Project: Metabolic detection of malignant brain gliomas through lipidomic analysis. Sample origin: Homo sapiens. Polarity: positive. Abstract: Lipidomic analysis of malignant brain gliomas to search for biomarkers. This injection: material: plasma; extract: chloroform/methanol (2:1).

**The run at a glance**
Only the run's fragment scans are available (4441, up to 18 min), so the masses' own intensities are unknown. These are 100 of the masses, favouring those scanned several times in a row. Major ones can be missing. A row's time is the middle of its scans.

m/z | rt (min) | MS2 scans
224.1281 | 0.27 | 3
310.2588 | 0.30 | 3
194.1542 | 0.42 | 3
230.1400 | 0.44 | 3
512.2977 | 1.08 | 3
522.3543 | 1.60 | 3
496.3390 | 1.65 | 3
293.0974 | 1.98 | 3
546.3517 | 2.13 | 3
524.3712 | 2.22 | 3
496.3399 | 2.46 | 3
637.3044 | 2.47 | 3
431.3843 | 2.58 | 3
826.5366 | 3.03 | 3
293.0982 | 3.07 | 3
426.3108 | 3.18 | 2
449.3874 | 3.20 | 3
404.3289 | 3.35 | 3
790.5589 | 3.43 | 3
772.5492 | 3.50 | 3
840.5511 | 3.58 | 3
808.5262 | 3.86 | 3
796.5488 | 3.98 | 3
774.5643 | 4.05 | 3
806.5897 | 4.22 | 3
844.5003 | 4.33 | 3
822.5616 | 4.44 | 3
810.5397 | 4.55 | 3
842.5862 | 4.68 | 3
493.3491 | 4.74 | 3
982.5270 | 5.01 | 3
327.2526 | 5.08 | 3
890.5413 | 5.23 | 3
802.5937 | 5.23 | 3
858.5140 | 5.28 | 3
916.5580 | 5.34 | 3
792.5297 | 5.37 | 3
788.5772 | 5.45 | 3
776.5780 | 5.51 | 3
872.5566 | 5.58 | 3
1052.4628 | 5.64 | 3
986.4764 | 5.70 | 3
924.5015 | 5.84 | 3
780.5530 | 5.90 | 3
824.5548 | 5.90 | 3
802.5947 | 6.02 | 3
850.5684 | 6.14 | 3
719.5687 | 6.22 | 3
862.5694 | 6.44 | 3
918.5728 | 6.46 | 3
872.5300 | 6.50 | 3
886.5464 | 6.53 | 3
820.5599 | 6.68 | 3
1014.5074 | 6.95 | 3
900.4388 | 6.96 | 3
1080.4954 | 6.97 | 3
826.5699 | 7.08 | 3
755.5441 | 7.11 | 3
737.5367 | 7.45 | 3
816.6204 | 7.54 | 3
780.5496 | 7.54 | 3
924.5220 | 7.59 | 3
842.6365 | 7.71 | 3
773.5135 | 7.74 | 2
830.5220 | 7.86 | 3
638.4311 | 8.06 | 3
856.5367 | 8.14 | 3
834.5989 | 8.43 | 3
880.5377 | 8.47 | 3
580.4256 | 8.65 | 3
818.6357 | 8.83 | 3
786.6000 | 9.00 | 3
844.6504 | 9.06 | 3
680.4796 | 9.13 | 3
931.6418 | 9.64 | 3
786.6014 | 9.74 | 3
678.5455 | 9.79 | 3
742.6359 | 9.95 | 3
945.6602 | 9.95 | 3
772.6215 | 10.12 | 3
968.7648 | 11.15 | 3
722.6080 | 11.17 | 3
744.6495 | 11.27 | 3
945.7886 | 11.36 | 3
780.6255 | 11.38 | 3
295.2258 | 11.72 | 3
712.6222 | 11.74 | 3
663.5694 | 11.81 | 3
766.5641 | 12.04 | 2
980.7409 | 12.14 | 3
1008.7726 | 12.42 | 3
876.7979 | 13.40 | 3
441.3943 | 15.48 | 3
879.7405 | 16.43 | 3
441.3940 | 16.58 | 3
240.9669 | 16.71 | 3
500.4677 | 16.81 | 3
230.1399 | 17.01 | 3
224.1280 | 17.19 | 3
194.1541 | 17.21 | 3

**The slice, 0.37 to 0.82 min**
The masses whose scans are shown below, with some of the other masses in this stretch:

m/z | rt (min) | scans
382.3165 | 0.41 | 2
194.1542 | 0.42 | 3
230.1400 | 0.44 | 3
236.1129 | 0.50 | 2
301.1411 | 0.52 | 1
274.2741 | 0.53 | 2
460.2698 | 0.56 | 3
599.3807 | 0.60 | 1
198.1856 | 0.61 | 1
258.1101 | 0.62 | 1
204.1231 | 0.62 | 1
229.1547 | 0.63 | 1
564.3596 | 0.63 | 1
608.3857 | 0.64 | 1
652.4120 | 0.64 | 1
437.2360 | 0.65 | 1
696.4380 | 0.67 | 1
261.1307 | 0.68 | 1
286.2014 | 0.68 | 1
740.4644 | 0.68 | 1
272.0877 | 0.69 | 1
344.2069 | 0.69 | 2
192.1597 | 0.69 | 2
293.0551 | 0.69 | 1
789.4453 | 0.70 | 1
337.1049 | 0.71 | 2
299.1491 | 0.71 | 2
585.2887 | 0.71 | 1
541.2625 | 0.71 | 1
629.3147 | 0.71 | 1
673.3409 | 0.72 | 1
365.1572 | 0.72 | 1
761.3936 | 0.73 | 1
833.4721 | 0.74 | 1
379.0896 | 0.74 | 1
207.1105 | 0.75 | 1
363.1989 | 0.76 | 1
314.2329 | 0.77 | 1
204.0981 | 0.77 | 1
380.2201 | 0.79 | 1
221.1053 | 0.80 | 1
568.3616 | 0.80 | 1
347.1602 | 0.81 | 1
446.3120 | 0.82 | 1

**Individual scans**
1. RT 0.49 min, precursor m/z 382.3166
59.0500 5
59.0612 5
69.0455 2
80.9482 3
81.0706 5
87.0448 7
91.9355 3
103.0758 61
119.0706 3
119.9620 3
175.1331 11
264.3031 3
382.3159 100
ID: By mass alone: 87.0448 C4H7O2+, 81.0706 C6H9+, 59.0612 C2H7N2+, 59.0500 C3H7O+. Tentative formulas, best first: C20H40N5O2+, score 0.31. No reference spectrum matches.

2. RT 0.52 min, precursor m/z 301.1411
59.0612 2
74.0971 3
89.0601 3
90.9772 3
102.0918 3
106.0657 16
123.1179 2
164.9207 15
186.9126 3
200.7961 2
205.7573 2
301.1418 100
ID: By mass alone: 123.1179 C9H15+, 106.0657 C7H8N+, 89.0601 C4H9O2+, 74.0971 C4H12N+, 59.0612 C2H7N2+. Possible markers: 89.0601 (polyethylene glycol unit). Formula: undetermined. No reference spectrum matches.

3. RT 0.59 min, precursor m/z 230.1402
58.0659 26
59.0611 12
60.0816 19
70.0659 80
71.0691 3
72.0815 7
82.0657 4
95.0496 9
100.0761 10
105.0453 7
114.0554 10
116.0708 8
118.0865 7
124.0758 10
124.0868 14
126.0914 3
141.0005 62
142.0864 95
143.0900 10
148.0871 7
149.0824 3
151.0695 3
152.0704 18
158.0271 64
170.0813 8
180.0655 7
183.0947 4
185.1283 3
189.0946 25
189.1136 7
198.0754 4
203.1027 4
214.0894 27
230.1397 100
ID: Ion C11H20NO4+, likely [M+H]+ of C11H19NO4; structure open.
Peak formulas, by exact mass:
230.1397 = C11H20NO4+ (precursor)
189.1136 = C9H17O4+ (C2H3N lost)
170.0813 = C8H12NO3+ (C3H8O lost)
152.0704 = C8H10NO2+
142.0864 = C7H12NO2+ (C4H8O2 lost)
124.0758 = C7H10NO+ (C4H10O3 lost)
118.0865 = C5H12NO2+ (C6H8O2 lost)
116.0708 = C5H10NO2+ (C6H10O2 lost)
114.0554 = C5H8NO2+ (C6H12O2 lost)
100.0761 = C5H10NO+ (C6H10O3 lost)
95.0496 = C6H7O+ (C5H13NO3 lost)
72.0815 = C4H10N+ (C7H10O4 lost)
70.0659 = C4H8N+ (C7H12O4 lost)
60.0816 = C3H10N+ (C8H10O4 lost)
58.0659 = C3H8N+ (C8H12O4 lost)

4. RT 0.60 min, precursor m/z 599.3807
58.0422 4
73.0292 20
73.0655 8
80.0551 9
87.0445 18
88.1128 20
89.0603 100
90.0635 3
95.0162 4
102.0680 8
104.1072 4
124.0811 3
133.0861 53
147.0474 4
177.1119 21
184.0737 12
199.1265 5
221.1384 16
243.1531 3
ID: By mass alone: 89.0603 C4H9O2+, 88.1128 C5H14N+, 87.0445 C4H7O2+, 73.0655 C4H9O+, 73.0292 C3H5O2+. Possible markers: 89.0603 (polyethylene glycol unit). Formula: undetermined. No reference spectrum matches.

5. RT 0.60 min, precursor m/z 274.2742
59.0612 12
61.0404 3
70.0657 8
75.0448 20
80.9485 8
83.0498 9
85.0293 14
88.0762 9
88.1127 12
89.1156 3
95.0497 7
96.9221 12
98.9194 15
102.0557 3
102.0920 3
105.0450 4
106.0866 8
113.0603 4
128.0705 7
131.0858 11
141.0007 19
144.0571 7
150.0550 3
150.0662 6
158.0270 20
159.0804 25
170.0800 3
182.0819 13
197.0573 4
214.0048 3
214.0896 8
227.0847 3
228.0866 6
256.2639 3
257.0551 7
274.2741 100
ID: Tentative composition C16H36NO2+.

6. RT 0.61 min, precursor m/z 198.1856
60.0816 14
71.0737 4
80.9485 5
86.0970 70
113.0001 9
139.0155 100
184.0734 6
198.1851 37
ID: Tentative composition C12H24NO+. A better scan would help confirm this.

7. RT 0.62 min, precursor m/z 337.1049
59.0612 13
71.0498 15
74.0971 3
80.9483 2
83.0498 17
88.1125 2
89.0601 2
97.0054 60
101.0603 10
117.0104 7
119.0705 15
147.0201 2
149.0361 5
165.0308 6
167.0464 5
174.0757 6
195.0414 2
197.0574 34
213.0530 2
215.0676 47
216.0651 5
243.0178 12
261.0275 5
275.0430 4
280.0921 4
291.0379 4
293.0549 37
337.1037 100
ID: Ion C15H22KO6+, likely [M+K]+ of C15H22O6; structure open. This ion alone may not settle the call.
Peak formulas, by exact mass:
337.1037 = C15H22KO6+ (precursor)
215.0676 = C8H16KO4+ (C7H6O2 lost)
197.0574 = C8H14KO3+ (C7H8O3 lost)
167.0464 = C7H12KO2+ (C8H10O4 lost)
165.0308 = C7H10KO2+ (C8H12O4 lost)
149.0361 = C7H10KO+ (C8H12O5 lost)
119.0705 = C5H11O3+
117.0104 = C6H6K+
101.0603 = C5H9O2+
97.0054 = C3H6KO+
83.0498 = C5H7O+
71.0498 = C4H7O+

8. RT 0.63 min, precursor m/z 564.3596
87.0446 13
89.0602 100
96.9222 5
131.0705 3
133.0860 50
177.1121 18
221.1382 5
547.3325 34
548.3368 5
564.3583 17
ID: dodecaethylene glycol, C24H50O13, [M+NH4]+, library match (level 2). SMILES OCCOCCOCCOCCOCCOCCOCCOCCOCCOCCOCCOCCO.
Peak formulas, by exact mass:
564.3583 = C24H54NO13+ (precursor)
547.3325 = C24H51O13+ (NH3 lost)
221.1382 = C10H21O5+ (piece *CCOCCOCCOCCOCCO)
177.1121 = C8H17O4+ (piece *CCOCCOCCOCCO)
133.0860 = C6H13O3+ (piece *CCOCCOCCO)
131.0705 = C6H11O3+
89.0602 = C4H9O2+ (piece *CCOCCO)
87.0446 = C4H7O2+

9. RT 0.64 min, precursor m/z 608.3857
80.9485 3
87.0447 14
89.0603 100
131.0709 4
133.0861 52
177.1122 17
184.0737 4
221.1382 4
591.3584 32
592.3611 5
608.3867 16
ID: C26H54O14, [M+NH4]+: HO-PEG13-OH or an isomer (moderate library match). OCCOCCOCCOCCOCCOCCOCCOCCOCCOCCOCCOCCOCCO.
Peak formulas, by exact mass:
608.3867 = C26H58NO14+ (precursor)
221.1382 = C10H21O5+
177.1122 = C8H17O4+
133.0861 = C6H13O3+
89.0603 = C4H9O2+
87.0447 = C4H7O2+

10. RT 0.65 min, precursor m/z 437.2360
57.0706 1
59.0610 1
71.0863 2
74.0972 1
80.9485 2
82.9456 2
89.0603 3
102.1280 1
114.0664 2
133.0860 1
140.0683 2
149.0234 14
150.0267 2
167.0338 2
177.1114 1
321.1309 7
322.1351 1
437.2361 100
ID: By mass alone: 89.0603 C4H9O2+, 74.0972 C4H12N+, 71.0863 C5H11+, 59.0610 C2H7N2+, 57.0706 C4H9+. Possible markers: 89.0603 (polyethylene glycol unit). Formula: undetermined. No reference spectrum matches.

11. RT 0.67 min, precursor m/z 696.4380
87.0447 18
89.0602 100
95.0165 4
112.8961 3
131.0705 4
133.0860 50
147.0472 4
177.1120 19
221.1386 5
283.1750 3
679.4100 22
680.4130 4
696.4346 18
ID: Likely HO-PEG15-OH, OCCOCCOCCOCCOCCOCCOCCOCCOCCOCCOCCOCCOCCOCCOCCO (C30H62O16, [M+NH4]+).
Peak formulas, by exact mass:
696.4346 = C30H66NO16+ (precursor)
679.4100 = C30H63O16+ (NH3 lost)
221.1386 = C10H21O5+ (piece *CCOCCOCCOCCOCCO)
177.1120 = C8H17O4+ (piece *CCOCCOCCOCCO)
133.0860 = C6H13O3+ (piece *CCOCCOCCO)
131.0705 = C6H11O3+
89.0602 = C4H9O2+ (piece *CCOCCO)
87.0447 = C4H7O2+
Ranked candidates for C30H62O16 [M+NH4]+:
HO-PEG15-OH, OCCOCCOCCOCCOCCOCCOCCOCCOCCOCCOCCOCCOCCOCCOCCO 87%
none of these 13%

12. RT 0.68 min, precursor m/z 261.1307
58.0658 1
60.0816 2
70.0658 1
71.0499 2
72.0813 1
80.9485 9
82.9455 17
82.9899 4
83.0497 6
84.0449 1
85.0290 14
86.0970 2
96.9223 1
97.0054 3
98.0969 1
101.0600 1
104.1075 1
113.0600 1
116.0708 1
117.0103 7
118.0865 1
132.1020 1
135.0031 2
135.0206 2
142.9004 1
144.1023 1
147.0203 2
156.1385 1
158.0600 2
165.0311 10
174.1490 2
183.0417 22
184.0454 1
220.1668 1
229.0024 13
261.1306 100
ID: By mass alone: 118.0865 C5H12NO2+, 83.0497 C5H7O+, 71.0499 C4H7O+, 60.0816 C3H10N+. Formula: undetermined. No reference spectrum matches.

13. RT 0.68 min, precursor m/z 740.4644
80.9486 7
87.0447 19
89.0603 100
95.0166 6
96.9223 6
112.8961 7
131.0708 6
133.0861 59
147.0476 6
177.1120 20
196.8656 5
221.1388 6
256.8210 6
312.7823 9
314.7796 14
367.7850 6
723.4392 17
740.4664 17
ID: Likely HO-PEG16-OH, OCCOCCOCCOCCOCCOCCOCCOCCOCCOCCOCCOCCOCCOCCOCCOCCO (C32H66O17, [M+NH4]+).
Peak formulas, by exact mass:
740.4664 = C32H70NO17+ (precursor)
723.4392 = C32H67O17+ (NH3 lost)
221.1388 = C10H21O5+ (piece *CCOCCOCCOCCOCCO)
177.1120 = C8H17O4+ (piece *CCOCCOCCOCCO)
133.0861 = C6H13O3+ (piece *CCOCCOCCO)
131.0708 = C6H11O3+
89.0603 = C4H9O2+ (piece *CCOCCO)
87.0447 = C4H7O2+
Ranked candidates for C32H66O17 [M+NH4]+:
HO-PEG16-OH, OCCOCCOCCOCCOCCOCCOCCOCCOCCOCCOCCOCCOCCOCCOCCOCCO 79%
none of these 21%

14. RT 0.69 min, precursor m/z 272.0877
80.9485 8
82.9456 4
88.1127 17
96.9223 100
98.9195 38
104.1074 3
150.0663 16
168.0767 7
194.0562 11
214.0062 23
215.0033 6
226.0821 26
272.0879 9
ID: Ion C10H14N3O6+, likely [M+H]+ of C10H13N3O6; structure open. Much of the strong signal is not assigned to this ion.

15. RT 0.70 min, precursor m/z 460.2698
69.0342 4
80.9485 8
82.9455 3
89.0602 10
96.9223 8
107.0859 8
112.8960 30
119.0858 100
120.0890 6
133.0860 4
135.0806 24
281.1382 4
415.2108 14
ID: By mass alone: 119.0858 C9H11+, 107.0859 C8H11+, 89.0602 C4H9O2+. Tentative formulas, best first: C26H38NO6+, score 0.21. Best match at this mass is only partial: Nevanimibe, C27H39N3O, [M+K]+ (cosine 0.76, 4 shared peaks).

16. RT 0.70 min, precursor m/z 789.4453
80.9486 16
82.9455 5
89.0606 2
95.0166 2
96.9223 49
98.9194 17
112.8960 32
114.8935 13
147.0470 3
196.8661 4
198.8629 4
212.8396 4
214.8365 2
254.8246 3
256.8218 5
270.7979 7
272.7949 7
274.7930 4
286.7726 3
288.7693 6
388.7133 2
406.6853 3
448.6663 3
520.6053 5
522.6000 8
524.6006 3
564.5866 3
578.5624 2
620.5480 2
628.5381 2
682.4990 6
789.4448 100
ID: Tentative composition C34H70NaO18+. This ion alone may not settle the call. Much of the strong signal is not assigned to this ion.

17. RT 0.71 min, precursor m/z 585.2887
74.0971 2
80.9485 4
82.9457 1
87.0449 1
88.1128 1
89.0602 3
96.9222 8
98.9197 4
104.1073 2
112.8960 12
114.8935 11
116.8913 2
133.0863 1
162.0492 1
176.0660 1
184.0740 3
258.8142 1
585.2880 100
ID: Elutes with scan 8, and together they fit one molecule, C24H50O13, as [M+NH4]+ there and [M+K]+ here. Going by this scan only: By mass alone: 104.1073 C5H14NO+, 89.0602 C4H9O2+, 88.1128 C5H14N+, 74.0971 C4H12N+. Possible markers: 89.0602 (polyethylene glycol unit). Formula: undetermined. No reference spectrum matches.

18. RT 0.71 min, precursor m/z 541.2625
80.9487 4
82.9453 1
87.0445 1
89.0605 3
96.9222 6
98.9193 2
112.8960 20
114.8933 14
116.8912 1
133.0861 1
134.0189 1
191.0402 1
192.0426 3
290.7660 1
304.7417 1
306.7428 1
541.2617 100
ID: Tentative composition C22H46KO12+. This ion alone may not settle the call.

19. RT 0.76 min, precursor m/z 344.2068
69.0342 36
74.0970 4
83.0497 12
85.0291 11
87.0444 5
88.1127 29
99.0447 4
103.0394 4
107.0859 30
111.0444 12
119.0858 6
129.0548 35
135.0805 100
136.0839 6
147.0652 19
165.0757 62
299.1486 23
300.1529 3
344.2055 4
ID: Tentative composition C17H30NO6+.
Peak formulas, by exact mass:
344.2055 = C17H30NO6+ (precursor)
299.1486 = C15H23O6+ (C2H7N lost)
165.0757 = C6H13O5+ (C11H17NO lost)
147.0652 = C6H11O4+ (C11H19NO2 lost)
135.0805 = C9H11O+
129.0548 = C6H9O3+
119.0858 = C9H11+
111.0444 = C6H7O2+
107.0859 = C8H11+
103.0394 = C4H7O3+
87.0444 = C4H7O2+
85.0291 = C4H5O2+
83.0497 = C5H7O+
69.0342 = C4H5O+

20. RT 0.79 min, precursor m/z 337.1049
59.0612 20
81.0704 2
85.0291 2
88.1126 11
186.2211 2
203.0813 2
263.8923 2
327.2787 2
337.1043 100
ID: Ion formula C15H22KO6+; adduct and structure open. This ion alone may not settle the call.

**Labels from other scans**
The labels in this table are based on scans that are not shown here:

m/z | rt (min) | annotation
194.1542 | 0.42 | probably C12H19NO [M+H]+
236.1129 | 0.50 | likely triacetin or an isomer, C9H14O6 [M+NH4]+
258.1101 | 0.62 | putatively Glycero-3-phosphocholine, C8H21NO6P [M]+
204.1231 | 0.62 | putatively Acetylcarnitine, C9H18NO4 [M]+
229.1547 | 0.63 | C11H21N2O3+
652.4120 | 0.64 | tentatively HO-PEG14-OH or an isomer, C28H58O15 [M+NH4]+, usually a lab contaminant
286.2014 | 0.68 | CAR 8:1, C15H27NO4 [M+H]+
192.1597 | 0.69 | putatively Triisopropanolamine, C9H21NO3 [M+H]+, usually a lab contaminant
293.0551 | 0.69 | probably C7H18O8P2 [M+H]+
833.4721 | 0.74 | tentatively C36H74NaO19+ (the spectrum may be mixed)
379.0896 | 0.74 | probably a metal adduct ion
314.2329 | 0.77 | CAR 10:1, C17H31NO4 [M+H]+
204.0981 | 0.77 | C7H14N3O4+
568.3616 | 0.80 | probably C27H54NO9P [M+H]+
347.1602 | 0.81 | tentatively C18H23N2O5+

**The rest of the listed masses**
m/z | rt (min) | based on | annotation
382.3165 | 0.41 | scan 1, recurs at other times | unassigned (perhaps background, or a peak's tail)
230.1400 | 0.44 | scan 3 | probably C11H19NO4 [M+H]+
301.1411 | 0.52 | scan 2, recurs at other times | unassigned (perhaps background, or a peak's tail)
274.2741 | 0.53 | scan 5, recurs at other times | tentatively C16H36NO2+ (perhaps background, or a peak's tail)
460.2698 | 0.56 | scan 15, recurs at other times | unassigned (perhaps background, or a peak's tail)
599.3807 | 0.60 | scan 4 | unassigned
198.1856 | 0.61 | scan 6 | tentatively C12H24NO+
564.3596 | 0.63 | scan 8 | putatively dodecaethylene glycol, C24H50O13 [M+NH4]+, usually a lab contaminant
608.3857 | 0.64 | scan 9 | tentatively HO-PEG13-OH or an isomer, C26H54O14 [M+NH4]+, usually a lab contaminant
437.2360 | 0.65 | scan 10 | unassigned
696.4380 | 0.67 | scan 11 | likely HO-PEG15-OH, C30H62O16 [M+NH4]+, usually a lab contaminant
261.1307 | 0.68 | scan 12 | unassigned
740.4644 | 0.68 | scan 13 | likely HO-PEG16-OH, C32H66O17 [M+NH4]+, usually a lab contaminant
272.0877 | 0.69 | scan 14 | probably C10H13N3O6 [M+H]+ (the spectrum may be mixed)
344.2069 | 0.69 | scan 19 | tentatively C17H30NO6+
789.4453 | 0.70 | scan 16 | tentatively C34H70NaO18+ (the spectrum may be mixed)
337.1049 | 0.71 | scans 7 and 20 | probably C15H22O6 [M+K]+
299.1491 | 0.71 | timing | probably [M+H]+ of the molecule that gives 337.1049 (C15H22O6)
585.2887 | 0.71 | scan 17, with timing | probably [M+K]+ of the molecule that gives 564.3596 (putatively dodecaethylene glycol), usually a lab contaminant
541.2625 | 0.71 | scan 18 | tentatively C22H46KO12+
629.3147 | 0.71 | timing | probably [M+K]+ of the molecule that gives 608.3857 (tentatively HO-PEG13-OH or an isomer), usually a lab contaminant
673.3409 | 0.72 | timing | probably [M+K]+ of the molecule that gives 652.4120 (tentatively HO-PEG14-OH or an isomer), usually a lab contaminant
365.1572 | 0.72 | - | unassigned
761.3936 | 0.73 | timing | probably [M+K]+ of the molecule that gives 740.4644 (likely HO-PEG16-OH), usually a lab contaminant
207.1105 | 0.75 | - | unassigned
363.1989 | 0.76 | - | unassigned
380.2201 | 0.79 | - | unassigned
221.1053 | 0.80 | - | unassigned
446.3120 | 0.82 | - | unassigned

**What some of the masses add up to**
- At 0.63 min, 2 masses probably come from one molecule, putatively dodecaethylene glycol (C24H50O13), usually a lab contaminant: 564.3596 [M+NH4]+ and 585.2887 [M+K]+.
- At 0.64 min, 2 masses probably come from one molecule, tentatively HO-PEG13-OH or an isomer (C26H54O14), usually a lab contaminant: 608.3857 [M+NH4]+ and 629.3147 [M+K]+.
- At 0.64 min, 2 masses probably come from one molecule, tentatively HO-PEG14-OH or an isomer (C28H58O15), usually a lab contaminant: 652.4120 [M+NH4]+ and 673.3409 [M+K]+.
- At 0.68 min, 2 masses probably come from one molecule, likely HO-PEG16-OH (C32H66O17), usually a lab contaminant: 740.4644 [M+NH4]+ and 761.3936 [M+K]+.
- At 0.71 min, 2 masses probably come from one molecule, C15H22O6: 337.1049 [M+K]+ and 299.1491 [M+H]+.